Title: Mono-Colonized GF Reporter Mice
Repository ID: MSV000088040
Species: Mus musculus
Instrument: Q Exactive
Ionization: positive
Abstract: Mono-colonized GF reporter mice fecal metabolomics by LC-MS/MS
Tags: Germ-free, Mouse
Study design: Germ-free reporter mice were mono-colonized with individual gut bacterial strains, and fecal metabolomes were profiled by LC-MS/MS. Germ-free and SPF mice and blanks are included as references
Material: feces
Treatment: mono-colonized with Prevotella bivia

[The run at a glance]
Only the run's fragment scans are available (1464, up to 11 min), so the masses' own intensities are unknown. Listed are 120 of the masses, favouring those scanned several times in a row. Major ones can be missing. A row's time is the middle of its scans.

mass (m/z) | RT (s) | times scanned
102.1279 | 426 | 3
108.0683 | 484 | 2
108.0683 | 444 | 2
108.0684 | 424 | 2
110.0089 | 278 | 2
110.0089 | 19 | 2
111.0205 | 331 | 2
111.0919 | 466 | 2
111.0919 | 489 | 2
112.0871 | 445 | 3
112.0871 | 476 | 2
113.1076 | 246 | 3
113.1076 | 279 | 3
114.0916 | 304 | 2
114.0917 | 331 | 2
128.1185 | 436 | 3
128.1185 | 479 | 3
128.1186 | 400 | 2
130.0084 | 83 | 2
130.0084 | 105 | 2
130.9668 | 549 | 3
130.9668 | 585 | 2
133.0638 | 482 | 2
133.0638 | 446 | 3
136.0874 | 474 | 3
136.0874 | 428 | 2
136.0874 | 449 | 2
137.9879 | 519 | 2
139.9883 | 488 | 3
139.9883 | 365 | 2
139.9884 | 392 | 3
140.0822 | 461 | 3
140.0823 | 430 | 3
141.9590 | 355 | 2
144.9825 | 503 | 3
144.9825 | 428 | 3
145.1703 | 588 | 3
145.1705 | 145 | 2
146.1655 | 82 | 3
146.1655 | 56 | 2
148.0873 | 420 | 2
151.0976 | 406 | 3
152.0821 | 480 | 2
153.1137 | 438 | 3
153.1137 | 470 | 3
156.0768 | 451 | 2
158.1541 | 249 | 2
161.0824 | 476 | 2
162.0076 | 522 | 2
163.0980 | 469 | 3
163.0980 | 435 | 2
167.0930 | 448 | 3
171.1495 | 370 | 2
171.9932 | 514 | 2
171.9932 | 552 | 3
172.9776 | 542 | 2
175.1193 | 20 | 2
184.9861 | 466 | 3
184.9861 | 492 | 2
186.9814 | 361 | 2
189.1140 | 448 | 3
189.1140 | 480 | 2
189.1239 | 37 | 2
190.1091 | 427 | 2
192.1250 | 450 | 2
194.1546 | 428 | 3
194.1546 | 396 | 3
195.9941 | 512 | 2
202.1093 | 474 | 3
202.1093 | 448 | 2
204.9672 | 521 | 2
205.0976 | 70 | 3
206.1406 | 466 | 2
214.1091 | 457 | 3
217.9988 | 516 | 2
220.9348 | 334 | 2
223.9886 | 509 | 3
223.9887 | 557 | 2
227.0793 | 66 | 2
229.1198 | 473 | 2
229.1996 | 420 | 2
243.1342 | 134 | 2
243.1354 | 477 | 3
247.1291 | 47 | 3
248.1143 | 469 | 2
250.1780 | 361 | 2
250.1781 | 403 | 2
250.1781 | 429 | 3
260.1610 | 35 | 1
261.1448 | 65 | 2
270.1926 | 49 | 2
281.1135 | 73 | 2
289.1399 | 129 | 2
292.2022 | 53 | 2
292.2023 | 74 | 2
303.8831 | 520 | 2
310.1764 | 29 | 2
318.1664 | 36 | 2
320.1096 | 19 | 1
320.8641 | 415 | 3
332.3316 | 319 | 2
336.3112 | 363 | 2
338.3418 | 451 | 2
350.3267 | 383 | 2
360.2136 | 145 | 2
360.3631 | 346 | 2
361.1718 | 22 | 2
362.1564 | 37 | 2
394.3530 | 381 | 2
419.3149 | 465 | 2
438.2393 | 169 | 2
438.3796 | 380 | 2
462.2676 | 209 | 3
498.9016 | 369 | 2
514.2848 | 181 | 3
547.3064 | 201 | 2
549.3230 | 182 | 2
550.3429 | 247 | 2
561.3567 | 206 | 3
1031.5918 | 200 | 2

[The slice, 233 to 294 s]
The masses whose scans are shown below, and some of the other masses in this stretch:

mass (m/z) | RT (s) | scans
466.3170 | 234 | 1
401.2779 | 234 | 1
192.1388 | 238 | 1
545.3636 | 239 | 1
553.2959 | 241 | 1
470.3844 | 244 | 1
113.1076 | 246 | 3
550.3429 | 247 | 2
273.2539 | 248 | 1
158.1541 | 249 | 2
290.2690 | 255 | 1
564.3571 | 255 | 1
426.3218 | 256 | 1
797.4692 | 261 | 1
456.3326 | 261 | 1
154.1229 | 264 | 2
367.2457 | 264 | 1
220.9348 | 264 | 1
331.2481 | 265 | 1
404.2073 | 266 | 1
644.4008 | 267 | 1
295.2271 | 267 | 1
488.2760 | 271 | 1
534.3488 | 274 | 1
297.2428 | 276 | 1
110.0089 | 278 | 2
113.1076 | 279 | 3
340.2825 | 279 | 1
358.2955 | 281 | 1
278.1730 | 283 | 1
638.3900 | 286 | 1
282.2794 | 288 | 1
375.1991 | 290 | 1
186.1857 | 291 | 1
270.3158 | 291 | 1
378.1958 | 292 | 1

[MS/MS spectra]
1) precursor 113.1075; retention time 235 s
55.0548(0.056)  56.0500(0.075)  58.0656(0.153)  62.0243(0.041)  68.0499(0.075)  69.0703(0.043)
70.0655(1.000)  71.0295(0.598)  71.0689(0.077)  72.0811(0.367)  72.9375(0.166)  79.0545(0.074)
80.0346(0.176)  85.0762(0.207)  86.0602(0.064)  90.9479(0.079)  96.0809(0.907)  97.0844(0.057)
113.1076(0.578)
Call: Ion formula C6H13N2+; adduct and structure open. Estimated probability 1.00.
Peak formulas, by exact mass:
55.0548 C4H7+ (C2H6N2 lost)
56.0500 C3H6N+ (C3H7N lost)
58.0656 C3H8N+ (C3H5N lost)
68.0499 C4H6N+ (C2H7N lost)
69.0703 C5H9+ (CH4N2 lost)
70.0655 C4H8N+ (C2H5N lost)
72.0811 C4H10N+ (C2H3N lost)
85.0762 C4H9N2+ (C2H4 lost)
96.0809 C6H10N+ (NH3 lost)
113.1076 precursor

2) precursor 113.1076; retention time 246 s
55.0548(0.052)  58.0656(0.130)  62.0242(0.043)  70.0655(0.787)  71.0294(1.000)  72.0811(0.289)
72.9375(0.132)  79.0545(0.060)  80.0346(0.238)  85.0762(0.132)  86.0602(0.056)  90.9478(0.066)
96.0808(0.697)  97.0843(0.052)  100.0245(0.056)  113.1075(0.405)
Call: Likely formula C6H12N2 ([M+H]+, ion C6H13N2+). Estimated probability 0.90.
Peak formulas, by exact mass:
55.0548 C4H7+ (C2H6N2 lost)
58.0656 C3H8N+ (C3H5N lost)
70.0655 C4H8N+ (C2H5N lost)
72.0811 C4H10N+ (C2H3N lost)
85.0762 C4H9N2+ (C2H4 lost)
96.0808 C6H10N+ (NH3 lost)
113.1075 precursor

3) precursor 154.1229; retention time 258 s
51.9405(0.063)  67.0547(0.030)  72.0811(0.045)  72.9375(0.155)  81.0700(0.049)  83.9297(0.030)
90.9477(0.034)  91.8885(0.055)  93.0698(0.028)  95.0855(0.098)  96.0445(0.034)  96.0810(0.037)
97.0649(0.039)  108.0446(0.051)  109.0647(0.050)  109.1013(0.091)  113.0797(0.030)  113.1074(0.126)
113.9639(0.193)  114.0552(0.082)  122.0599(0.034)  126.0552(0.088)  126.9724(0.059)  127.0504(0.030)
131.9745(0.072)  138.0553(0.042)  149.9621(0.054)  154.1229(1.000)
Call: Tentative composition C9H16NO+.

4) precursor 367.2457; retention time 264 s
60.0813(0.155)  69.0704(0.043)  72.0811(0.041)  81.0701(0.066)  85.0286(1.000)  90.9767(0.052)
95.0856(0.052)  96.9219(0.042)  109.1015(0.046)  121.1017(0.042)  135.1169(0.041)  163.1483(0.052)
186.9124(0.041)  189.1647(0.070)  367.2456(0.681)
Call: Tentative composition C19H36NaO5+. A better scan would help confirm this. Estimated probability 0.74.
Peak formulas, by exact mass:
69.0704 C5H9+
81.0701 C6H9+
85.0286 C4H5O2+
95.0856 C7H11+
109.1015 C8H13+
121.1017 C9H13+
135.1169 C10H15+
163.1483 C12H19+
189.1647 C14H21+
367.2456 precursor
Ranked candidates for C19H36O5 [M+Na]+:
bempedoic acid, CC(C)(CCCCCC(O)CCCCCC(C)(C)C(=O)O)C(=O)O, p=0.18
not listed, p=0.82

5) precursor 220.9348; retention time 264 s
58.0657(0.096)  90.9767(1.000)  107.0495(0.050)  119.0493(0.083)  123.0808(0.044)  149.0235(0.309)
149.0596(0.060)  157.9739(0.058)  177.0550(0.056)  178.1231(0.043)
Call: Likely inorganic or metal-containing ion. A better scan would help confirm this. Estimated probability 0.78.

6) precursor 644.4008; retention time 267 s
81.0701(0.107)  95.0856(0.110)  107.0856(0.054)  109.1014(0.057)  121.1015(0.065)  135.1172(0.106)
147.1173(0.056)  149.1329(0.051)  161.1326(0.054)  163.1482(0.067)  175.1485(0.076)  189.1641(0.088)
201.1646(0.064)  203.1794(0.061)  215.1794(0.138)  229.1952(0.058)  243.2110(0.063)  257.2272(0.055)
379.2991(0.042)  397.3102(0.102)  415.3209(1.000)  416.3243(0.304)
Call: Likely formula C33H54O11 ([M+NH4]+, ion C33H58NO11+). Estimated probability 0.89. Class: Steroids and steroid derivatives.
Peak formulas, by exact mass:
81.0701 C6H9+
95.0856 C7H11+
107.0856 C8H11+
109.1014 C8H13+
121.1015 C9H13+
135.1172 C10H15+
147.1173 C11H15+
149.1329 C11H17+
161.1326 C12H17+
163.1482 C12H19+
175.1485 C13H19+
189.1641 C14H21+
201.1646 C15H21+
203.1794 C15H23+
215.1794 C16H23+
229.1952 C17H25+
243.2110 C18H27+
257.2272 C19H29+
415.3209 C27H43O3+

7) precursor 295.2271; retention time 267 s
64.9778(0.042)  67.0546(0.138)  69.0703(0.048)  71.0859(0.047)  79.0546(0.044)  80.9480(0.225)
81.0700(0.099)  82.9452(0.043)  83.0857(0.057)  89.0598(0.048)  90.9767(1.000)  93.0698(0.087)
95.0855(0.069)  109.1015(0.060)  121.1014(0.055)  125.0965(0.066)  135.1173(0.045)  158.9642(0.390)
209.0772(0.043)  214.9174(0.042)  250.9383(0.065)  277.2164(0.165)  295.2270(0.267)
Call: Likely formula C18H30O3 ([M+H]+, ion C18H31O3+). Some main peaks are unassigned, so the spectrum may be mixed.

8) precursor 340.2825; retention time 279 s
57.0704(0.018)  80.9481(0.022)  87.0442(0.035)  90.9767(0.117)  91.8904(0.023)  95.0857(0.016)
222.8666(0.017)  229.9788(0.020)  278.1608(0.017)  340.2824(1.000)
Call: Ion formula C18H39NNaO3+; adduct and structure open. This ion alone may not settle the call.

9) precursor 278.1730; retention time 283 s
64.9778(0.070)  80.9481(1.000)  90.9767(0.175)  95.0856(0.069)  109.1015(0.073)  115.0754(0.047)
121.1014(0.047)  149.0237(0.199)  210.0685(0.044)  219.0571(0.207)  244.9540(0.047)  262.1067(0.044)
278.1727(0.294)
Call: Ion formula C14H25NNaO3+; adduct and structure open. This ion alone may not settle the call. Some main peaks are unassigned, so the spectrum may be mixed.

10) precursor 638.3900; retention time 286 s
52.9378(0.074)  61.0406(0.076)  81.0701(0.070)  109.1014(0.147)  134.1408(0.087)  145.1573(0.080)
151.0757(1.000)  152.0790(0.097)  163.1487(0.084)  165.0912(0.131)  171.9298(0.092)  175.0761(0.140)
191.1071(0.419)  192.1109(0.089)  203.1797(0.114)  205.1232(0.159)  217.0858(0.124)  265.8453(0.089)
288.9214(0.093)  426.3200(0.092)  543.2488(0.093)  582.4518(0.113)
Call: Tentative composition C34H56NO10+. Estimated probability 0.65.
Peak formulas, by exact mass:
81.0701 C6H9+
109.1014 C8H13+
151.0757 C9H11O2+
163.1487 C12H19+
165.0912 C10H13O2+
175.0761 C11H11O2+
191.1071 C12H15O2+
203.1797 C15H23+
205.1232 C13H17O2+
217.0858 C13H13O3+

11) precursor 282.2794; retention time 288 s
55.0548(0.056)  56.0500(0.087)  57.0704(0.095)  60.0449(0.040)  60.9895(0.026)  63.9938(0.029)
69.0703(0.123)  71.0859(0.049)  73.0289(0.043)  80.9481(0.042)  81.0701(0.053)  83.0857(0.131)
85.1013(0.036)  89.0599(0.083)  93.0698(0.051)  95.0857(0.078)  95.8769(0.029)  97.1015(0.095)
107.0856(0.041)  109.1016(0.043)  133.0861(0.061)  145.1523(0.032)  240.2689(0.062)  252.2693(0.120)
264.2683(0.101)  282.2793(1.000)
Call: Likely formula C18H37NO2 ([M+H-H2O]+, ion C18H36NO+). Estimated probability 0.82.
Peak formulas, by exact mass:
55.0548 C4H7+
56.0500 C3H6N+
57.0704 C4H9+
60.0449 C2H6NO+
69.0703 C5H9+
71.0859 C5H11+
81.0701 C6H9+
83.0857 C6H11+
85.1013 C6H13+
93.0698 C7H9+
95.0857 C7H11+
97.1015 C7H13+
107.0856 C8H11+
109.1016 C8H13+
240.2689 C16H34N+ (C2H2O lost)
252.2693 C17H34N+ (CH2O lost)
264.2683 C18H34N+ (H2O lost)
282.2793 precursor

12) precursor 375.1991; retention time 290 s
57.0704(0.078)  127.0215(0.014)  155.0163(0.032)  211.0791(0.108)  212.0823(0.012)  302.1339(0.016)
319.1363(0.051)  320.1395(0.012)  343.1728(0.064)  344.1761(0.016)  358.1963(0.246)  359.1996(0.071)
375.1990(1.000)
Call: Likely formula C22H30O3S ([M+H]+, ion C22H31O3S+). Estimated probability 0.76. Class: Benzene and substituted derivatives.
Peak formulas, by exact mass:
57.0704 C4H9+
127.0215 C6H7OS+
155.0163 C7H7O2S+
211.0791 C11H15O2S+
319.1363 C18H23O3S+ (C4H8 lost)
343.1728 C21H27O2S+ (CH4O lost)
358.1963 C22H30O2S+•
375.1990 precursor
Ranked candidates for C22H30O3S [M+H]+:
Cc1cc(O)c(C(C)(C)C)cc1S(=O)c1cc(C(C)(C)C)c(O)cc1C, p=0.36
Cc1cc(S(=O)c2cc(C)c(O)c(C(C)(C)C)c2)cc(C(C)(C)C)c1O, p=0.18
not listed, p=0.46

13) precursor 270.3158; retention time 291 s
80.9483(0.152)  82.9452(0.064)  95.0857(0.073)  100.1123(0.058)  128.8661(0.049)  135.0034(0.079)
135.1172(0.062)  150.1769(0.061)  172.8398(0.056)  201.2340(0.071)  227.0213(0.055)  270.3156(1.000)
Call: Tentative composition C18H40N+.

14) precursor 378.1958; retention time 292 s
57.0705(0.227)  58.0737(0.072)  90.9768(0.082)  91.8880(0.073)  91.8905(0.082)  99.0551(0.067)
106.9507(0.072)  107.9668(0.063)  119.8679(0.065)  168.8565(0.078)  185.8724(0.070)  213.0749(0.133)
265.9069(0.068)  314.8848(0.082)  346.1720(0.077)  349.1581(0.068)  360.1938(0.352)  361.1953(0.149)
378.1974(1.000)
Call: Small ions: 99.0551 C4H7N2O+, 57.0705 C4H9+.

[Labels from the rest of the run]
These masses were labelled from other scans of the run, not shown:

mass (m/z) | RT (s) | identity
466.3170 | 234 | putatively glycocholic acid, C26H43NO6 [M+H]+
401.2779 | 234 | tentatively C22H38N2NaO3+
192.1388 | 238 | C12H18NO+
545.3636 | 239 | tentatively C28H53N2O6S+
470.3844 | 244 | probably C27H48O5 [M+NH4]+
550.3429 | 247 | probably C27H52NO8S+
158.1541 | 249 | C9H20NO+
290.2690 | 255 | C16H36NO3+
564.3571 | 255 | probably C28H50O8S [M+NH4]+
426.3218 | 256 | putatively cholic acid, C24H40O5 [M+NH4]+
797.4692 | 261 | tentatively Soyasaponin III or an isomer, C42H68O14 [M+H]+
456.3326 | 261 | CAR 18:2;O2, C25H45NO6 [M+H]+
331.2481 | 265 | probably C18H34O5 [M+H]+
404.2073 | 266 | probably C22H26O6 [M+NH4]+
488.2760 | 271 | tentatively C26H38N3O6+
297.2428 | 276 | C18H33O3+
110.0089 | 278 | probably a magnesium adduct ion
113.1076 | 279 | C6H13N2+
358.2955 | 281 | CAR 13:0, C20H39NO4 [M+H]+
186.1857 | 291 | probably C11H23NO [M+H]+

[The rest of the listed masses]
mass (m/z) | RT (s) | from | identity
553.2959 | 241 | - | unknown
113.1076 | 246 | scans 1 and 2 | probably C6H12N2 [M+H]+
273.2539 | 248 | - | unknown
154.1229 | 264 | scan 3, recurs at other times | tentatively C9H16NO+ (perhaps background, or a peak's tail)
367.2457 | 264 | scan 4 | tentatively C19H36NaO5+
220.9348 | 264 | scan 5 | probably an inorganic or metal-containing ion
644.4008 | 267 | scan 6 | probably C33H54O11 [M+NH4]+
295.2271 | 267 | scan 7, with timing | probably [M+H-2H2O]+ of the molecule that gives 331.2481 (C18H34O5)
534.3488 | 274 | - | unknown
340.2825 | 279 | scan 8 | probably C18H39NNaO3+
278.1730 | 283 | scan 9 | probably C14H25NNaO3+ (the spectrum may be mixed)
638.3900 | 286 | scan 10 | tentatively C34H56NO10+
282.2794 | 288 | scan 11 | probably C18H37NO2 [M+H-H2O]+
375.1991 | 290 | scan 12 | probably C22H30O3S [M+H]+
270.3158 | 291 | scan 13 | tentatively C18H40N+
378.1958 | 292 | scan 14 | unknown

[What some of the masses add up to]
- At 265 s, 2 masses probably come from one molecule, C18H34O5: 331.2481 [M+H]+ and 295.2271 [M+H-2H2O]+.